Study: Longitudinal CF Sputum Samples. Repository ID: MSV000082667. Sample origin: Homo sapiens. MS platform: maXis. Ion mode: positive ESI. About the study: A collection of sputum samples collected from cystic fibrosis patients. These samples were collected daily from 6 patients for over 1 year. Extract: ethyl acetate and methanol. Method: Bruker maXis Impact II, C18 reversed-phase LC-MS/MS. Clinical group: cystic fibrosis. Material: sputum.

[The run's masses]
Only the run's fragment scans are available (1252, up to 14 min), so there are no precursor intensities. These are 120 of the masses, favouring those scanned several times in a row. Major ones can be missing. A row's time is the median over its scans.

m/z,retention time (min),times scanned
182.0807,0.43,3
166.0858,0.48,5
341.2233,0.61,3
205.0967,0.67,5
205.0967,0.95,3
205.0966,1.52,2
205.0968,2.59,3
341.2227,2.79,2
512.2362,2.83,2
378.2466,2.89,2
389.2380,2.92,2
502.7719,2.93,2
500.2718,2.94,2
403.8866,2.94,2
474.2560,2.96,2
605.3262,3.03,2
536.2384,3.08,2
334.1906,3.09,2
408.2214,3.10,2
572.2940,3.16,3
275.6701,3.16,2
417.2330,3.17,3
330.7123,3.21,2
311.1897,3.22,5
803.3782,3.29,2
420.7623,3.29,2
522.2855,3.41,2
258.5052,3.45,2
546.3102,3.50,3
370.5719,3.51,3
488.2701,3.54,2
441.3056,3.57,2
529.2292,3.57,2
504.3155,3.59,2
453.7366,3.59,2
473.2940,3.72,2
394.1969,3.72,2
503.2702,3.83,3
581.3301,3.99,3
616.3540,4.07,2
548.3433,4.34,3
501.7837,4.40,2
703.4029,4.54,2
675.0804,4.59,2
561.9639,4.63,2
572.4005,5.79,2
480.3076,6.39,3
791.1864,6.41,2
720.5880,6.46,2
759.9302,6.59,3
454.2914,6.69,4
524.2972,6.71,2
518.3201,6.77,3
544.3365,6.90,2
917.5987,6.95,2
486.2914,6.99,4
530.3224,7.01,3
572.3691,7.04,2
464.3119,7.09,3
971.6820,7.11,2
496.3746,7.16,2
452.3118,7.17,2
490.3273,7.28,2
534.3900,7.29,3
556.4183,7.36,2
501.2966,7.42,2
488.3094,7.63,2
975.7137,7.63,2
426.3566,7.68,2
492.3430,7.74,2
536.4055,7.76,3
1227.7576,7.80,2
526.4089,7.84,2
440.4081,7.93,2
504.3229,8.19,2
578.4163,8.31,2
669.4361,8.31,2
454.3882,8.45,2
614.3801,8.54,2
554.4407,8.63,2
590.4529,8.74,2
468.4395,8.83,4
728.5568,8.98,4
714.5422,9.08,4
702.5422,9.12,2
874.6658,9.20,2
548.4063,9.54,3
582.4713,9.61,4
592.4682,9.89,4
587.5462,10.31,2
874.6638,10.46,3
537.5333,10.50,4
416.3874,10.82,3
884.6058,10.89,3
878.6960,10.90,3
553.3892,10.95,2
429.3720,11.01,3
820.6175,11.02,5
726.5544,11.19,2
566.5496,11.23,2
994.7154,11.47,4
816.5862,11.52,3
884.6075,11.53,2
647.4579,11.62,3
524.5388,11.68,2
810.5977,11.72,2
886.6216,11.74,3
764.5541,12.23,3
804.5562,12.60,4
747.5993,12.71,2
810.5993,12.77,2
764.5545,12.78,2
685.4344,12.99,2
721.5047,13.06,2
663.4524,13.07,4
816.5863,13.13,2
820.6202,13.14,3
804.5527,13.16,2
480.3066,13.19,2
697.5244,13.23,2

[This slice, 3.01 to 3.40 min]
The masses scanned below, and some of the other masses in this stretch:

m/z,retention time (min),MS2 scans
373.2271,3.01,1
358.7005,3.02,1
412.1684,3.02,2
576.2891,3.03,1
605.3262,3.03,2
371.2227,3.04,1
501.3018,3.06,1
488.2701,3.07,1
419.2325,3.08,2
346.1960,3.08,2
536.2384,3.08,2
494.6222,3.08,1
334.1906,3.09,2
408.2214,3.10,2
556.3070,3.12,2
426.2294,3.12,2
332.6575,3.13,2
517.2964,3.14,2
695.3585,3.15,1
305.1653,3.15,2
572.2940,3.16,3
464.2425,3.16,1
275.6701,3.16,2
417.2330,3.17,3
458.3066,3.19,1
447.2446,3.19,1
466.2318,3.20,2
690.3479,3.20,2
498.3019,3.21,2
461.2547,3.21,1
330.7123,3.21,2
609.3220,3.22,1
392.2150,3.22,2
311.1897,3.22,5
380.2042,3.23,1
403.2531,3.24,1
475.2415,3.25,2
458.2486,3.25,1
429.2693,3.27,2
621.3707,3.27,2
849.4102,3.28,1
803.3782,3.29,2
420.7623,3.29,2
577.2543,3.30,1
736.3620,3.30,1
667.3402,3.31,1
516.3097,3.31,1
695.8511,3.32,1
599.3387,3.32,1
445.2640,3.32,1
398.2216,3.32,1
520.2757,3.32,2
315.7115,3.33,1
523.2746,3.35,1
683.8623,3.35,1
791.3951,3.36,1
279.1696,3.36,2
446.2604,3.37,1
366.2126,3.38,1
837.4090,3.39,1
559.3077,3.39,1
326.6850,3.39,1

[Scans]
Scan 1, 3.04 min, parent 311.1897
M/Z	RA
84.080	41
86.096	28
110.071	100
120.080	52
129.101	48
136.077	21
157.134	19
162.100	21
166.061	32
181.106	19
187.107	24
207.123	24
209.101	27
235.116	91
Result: By mass alone: 157.134 C8H17N2O+, 110.071 C5H8N3+, 86.096 C5H12N+. Possible markers: 110.071 (histidine immonium), 86.096 (leucine or isoleucine immonium).

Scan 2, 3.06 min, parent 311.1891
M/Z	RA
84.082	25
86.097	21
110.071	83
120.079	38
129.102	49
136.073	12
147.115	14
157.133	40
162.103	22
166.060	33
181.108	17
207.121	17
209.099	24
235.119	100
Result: By mass alone: 129.102 C6H13N2O+, 110.071 C5H8N3+, 86.097 C5H12N+. Possible markers: 110.071 (histidine immonium), 86.097 (leucine or isoleucine immonium).

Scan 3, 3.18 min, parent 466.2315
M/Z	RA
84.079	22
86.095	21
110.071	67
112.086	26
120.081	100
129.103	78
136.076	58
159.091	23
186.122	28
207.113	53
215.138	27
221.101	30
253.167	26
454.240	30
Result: By mass alone: 159.091 C10H11N2+, 136.076 C8H10NO+, 120.081 C8H10N+, 112.086 C5H10N3+, 110.071 C5H8N3+. Possible markers: 159.091 (tryptophan immonium), 136.076 (tyrosine immonium), 120.081 (phenylalanine immonium).

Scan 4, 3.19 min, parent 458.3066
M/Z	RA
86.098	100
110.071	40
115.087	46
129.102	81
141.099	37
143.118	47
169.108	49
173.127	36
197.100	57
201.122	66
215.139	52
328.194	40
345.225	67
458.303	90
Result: By mass alone: 143.118 C7H15N2O+, 115.087 C5H11N2O+, 110.071 C5H8N3+. Possible markers: 110.071 (histidine immonium).

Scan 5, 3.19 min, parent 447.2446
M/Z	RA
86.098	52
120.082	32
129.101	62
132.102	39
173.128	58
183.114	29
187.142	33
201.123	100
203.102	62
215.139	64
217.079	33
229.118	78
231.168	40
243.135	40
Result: By mass alone: 132.102 C6H14NO2+.

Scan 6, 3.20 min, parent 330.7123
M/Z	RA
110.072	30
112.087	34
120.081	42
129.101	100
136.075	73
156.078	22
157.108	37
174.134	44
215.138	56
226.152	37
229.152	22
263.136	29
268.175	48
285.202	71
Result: By mass alone: 112.087 C5H10N3+.

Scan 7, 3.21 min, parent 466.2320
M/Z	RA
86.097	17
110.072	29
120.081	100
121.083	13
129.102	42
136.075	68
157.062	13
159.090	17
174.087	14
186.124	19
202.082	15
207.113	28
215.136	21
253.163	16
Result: By mass alone: 174.087 C6H12N3O3+, 136.075 C8H10NO+, 129.102 C6H13N2O+, 120.081 C8H10N+, 86.097 C5H12N+. Possible markers: 136.075 (tyrosine immonium), 120.081 (phenylalanine immonium), 86.097 (leucine or isoleucine immonium).

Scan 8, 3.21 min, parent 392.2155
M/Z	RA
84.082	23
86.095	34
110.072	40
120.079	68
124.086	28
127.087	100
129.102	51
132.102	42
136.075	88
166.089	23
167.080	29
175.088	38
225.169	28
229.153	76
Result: Best ion formula, uncertain: C20H30N3O5+. This scan alone may not settle the call.

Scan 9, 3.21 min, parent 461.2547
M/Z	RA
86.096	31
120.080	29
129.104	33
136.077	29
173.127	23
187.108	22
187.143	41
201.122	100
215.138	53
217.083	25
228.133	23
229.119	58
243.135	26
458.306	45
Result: By mass alone: 86.096 C5H12N+. Possible markers: 86.096 (leucine or isoleucine immonium).

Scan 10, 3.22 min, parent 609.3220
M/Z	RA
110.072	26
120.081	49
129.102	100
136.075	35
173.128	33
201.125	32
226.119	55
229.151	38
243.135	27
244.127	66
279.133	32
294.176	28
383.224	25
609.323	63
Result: Best ion formula, uncertain: C28H45N6O9+.
Peak formulas, by exact mass:
m/z 120.081 C8H10N+
m/z 129.102 C6H13N2O+
m/z 136.075 C8H10NO+
m/z 173.128 C8H17N2O2+
m/z 201.125 C12H15N3+•
m/z 226.119 C10H16N3O3+
m/z 243.135 C12H15N6+
m/z 244.127 C8H16N6O3+•
m/z 279.133 C14H19N2O4+
m/z 294.176 C10H24N5O5+
m/z 383.224 C13H31N6O7+
m/z 609.323 precursor

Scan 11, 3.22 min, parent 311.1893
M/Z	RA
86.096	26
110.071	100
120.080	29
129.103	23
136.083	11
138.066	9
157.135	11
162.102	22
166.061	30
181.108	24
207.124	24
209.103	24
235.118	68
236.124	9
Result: By mass alone: 162.102 C9H12N3+, 138.066 C6H8N3O+, 129.103 C6H13N2O+, 120.080 C8H10N+, 110.071 C5H8N3+, 86.096 C5H12N+. Possible markers: 120.080 (phenylalanine immonium), 110.071 (histidine immonium), 86.096 (leucine or isoleucine immonium).

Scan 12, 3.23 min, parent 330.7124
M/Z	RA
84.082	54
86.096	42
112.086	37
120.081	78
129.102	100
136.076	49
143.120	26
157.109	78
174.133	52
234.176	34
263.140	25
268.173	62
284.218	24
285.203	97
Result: By mass alone: 129.102 C6H13N2O+, 120.081 C8H10N+, 112.086 C5H10N3+, 86.096 C5H12N+. Possible markers: 120.081 (phenylalanine immonium), 86.096 (leucine or isoleucine immonium).

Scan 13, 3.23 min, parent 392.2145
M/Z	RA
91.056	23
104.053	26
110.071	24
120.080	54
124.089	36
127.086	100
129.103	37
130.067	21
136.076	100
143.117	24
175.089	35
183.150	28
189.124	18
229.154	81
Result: By mass alone: 127.086 C6H11N2O+, 120.080 C8H10N+. Possible markers: 120.080 (phenylalanine immonium).

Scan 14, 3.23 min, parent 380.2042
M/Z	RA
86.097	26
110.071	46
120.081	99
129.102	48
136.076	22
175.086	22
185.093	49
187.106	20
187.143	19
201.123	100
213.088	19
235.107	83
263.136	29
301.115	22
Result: By mass alone: 129.102 C6H13N2O+, 120.081 C8H10N+, 110.071 C5H8N3+, 86.097 C5H12N+. Possible markers: 120.081 (phenylalanine immonium), 110.071 (histidine immonium), 86.097 (leucine or isoleucine immonium).

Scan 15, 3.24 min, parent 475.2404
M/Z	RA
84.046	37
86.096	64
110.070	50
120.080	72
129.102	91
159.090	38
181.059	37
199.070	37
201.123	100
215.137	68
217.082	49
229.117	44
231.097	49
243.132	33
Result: By mass alone: 129.102 C6H13N2O+, 120.080 C8H10N+, 86.096 C5H12N+. Possible markers: 120.080 (phenylalanine immonium), 86.096 (leucine or isoleucine immonium).

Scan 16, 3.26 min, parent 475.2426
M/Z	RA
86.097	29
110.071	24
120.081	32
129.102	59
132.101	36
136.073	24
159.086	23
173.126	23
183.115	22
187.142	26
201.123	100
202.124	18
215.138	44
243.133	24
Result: Best ion formula, uncertain: C25H35N2O7+.
Peak formulas, by exact mass:
m/z 86.097 C5H12N+
m/z 120.081 C8H10N+
m/z 129.102 C6H13N2O+
m/z 132.101 C6H14NO2+
m/z 201.123 C9H17N2O3+
m/z 215.138 C10H19N2O3+
m/z 243.133 C11H19N2O4+

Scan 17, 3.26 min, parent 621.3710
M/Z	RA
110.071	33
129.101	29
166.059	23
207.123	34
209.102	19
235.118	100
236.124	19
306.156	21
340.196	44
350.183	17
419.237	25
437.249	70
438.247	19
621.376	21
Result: Likely formula C29H48N8O7 ([M+H]+, ion C29H49N8O7+).
Peak formulas, by exact mass:
m/z 110.071 C5H8N3+
m/z 209.102 C8H17O6+
m/z 306.156 C14H20N5O3+
m/z 350.183 C18H26N2O5+•
m/z 419.237 C17H33N5O7+•
m/z 437.249 C20H33N6O5+
m/z 621.376 precursor

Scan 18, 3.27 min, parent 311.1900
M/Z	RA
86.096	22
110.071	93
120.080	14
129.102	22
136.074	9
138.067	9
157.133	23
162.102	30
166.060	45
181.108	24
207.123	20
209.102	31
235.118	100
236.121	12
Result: By mass alone: 162.102 C9H12N3+, 157.133 C8H17N2O+, 129.102 C6H13N2O+, 120.080 C8H10N+, 110.071 C5H8N3+, 86.096 C5H12N+. Possible markers: 110.071 (histidine immonium), 86.096 (leucine or isoleucine immonium).

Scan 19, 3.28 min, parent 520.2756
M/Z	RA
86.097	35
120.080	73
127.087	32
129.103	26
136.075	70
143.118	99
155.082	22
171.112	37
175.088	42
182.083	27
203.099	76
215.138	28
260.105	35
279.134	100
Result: Best ion formula, uncertain: C25H38N5O7+. This scan alone may not settle the call.
Peak formulas, by exact mass:
m/z 120.080 C8H10N+
m/z 127.087 C6H11N2O+
m/z 136.075 C8H10NO+
m/z 143.118 C7H15N2O+
m/z 155.082 C7H11N2O2+
m/z 171.112 C8H15N2O2+
m/z 182.083 C12H10N2+•
m/z 215.138 C10H19N2O3+
m/z 279.134 C14H19N2O4+

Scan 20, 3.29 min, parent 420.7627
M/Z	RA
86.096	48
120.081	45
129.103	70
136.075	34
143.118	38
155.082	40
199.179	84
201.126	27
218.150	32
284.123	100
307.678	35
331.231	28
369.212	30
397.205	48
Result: By mass alone: 143.118 C7H15N2O+, 136.075 C8H10NO+, 129.103 C6H13N2O+, 120.081 C8H10N+, 86.096 C5H12N+. Possible markers: 136.075 (tyrosine immonium), 120.081 (phenylalanine immonium), 86.096 (leucine or isoleucine immonium).

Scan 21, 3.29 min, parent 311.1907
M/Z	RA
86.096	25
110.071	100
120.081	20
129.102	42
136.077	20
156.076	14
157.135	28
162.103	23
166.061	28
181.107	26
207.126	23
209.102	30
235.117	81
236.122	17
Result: By mass alone: 129.102 C6H13N2O+, 120.081 C8H10N+, 110.071 C5H8N3+, 86.096 C5H12N+. Possible markers: 120.081 (phenylalanine immonium), 110.071 (histidine immonium), 86.096 (leucine or isoleucine immonium).

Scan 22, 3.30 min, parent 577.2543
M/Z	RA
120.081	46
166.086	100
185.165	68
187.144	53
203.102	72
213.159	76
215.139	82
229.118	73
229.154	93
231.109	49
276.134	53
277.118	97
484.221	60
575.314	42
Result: By mass alone: 120.081 C8H10N+. Possible markers: 120.081 (phenylalanine immonium).

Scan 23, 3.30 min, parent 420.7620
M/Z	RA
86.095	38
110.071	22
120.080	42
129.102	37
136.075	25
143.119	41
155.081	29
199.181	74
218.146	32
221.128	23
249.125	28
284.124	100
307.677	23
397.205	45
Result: By mass alone: 155.081 C7H11N2O2+, 129.102 C6H13N2O+, 120.080 C8H10N+, 110.071 C5H8N3+. Possible markers: 120.080 (phenylalanine immonium), 110.071 (histidine immonium).

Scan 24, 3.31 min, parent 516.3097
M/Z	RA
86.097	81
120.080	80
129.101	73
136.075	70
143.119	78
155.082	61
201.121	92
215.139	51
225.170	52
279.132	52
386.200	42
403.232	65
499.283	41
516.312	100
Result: Losses from the precursor: NH3 to 499.283. By mass alone: 155.082 C7H11N2O2+, 120.080 C8H10N+. Possible markers: 120.080 (phenylalanine immonium).

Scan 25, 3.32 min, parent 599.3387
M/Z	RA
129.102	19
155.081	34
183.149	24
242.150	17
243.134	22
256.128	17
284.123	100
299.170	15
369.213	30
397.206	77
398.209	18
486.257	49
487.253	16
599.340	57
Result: Likely formula C27H46N6O9 ([M+H]+, ion C27H47N6O9+).
Peak formulas, by exact mass:
m/z 129.102 C6H13N2O+
m/z 155.081 C7H11N2O2+
m/z 183.149 C10H19N2O+
m/z 256.128 C11H18N3O4+
m/z 284.123 C12H18N3O5+
m/z 397.206 C18H29N4O6+
m/z 487.253 C25H35N4O6+
m/z 599.340 precursor

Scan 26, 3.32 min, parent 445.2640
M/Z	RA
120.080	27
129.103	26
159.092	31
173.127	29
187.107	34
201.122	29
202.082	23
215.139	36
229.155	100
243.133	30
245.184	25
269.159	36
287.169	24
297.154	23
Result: Likely formula C20H36N4O7 ([M+H]+, ion C20H37N4O7+). This scan alone may not settle the call.
Peak formulas, by exact mass:
m/z 120.080 C8H10N+
m/z 129.103 C6H13N2O+
m/z 173.127 C8H17N2O2+
m/z 187.107 C8H15N2O3+
m/z 201.122 C9H17N2O3+
m/z 202.082 C7H12N3O4+
m/z 215.139 C10H19N2O3+
m/z 229.155 C11H21N2O3+
m/z 243.133 C11H19N2O4+

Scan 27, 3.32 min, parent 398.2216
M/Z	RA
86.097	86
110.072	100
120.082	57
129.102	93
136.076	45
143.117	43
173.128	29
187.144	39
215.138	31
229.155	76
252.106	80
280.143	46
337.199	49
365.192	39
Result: By mass alone: 173.128 C8H17N2O2+, 136.076 C8H10NO+, 129.102 C6H13N2O+. Possible markers: 136.076 (tyrosine immonium).

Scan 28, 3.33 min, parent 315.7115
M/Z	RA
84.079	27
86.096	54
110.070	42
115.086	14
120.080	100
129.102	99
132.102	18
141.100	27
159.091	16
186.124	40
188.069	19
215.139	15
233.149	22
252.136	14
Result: By mass alone: 115.086 C5H11N2O+, 86.096 C5H12N+. Possible markers: 86.096 (leucine or isoleucine immonium).

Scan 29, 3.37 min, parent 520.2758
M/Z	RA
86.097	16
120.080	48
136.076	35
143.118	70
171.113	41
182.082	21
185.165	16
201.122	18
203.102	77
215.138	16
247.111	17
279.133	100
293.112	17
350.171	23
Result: Best ion formula, uncertain: C25H38N5O7+. This scan alone may not settle the call.
Peak formulas, by exact mass:
m/z 86.097 C5H12N+
m/z 120.080 C8H10N+
m/z 136.076 C8H10NO+
m/z 143.118 C7H15N2O+
m/z 171.113 C8H15N2O2+
m/z 182.082 C9H12NO3+
m/z 185.165 C10H21N2O+
m/z 201.122 C9H17N2O3+
m/z 203.102 C8H15N2O4+
m/z 215.138 C10H19N2O3+
m/z 247.111 C18H15O+
m/z 279.133 C14H19N2O4+
m/z 293.112 C14H17N2O5+
m/z 350.171 C17H24N3O5+

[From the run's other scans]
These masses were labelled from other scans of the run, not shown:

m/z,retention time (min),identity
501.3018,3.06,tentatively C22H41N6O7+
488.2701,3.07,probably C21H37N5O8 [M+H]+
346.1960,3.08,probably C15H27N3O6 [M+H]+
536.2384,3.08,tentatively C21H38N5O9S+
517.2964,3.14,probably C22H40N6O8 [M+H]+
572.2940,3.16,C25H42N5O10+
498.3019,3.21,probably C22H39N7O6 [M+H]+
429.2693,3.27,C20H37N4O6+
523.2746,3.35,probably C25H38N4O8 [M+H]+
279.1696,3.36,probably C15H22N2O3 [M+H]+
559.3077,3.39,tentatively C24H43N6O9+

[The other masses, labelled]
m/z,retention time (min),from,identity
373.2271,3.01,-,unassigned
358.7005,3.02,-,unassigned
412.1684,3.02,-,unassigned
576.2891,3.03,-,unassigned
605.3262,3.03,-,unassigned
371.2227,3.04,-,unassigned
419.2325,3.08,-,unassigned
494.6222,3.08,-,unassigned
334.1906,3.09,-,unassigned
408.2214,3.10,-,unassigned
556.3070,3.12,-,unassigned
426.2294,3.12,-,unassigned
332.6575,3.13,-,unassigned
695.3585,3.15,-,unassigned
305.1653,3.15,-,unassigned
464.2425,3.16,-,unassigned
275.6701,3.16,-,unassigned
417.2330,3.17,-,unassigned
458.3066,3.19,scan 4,unassigned
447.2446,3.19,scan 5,unassigned
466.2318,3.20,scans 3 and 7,unassigned
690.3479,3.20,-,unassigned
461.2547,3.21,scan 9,unassigned
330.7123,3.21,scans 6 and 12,unassigned
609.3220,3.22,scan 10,tentatively C28H45N6O9+
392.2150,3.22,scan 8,tentatively C20H30N3O5+
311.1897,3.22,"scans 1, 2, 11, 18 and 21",unassigned
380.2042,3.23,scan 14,unassigned
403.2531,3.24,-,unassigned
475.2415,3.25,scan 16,tentatively C25H35N2O7+
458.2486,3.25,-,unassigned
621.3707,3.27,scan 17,probably C29H48N8O7 [M+H]+
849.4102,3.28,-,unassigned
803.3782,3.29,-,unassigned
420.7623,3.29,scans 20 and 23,unassigned
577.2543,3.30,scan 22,unassigned
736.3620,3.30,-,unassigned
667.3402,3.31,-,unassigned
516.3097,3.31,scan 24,unassigned
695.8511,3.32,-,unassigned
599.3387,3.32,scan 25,probably C27H46N6O9 [M+H]+
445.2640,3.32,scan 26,probably C20H36N4O7 [M+H]+
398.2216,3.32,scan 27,unassigned
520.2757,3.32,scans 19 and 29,tentatively C25H38N5O7+
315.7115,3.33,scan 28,unassigned
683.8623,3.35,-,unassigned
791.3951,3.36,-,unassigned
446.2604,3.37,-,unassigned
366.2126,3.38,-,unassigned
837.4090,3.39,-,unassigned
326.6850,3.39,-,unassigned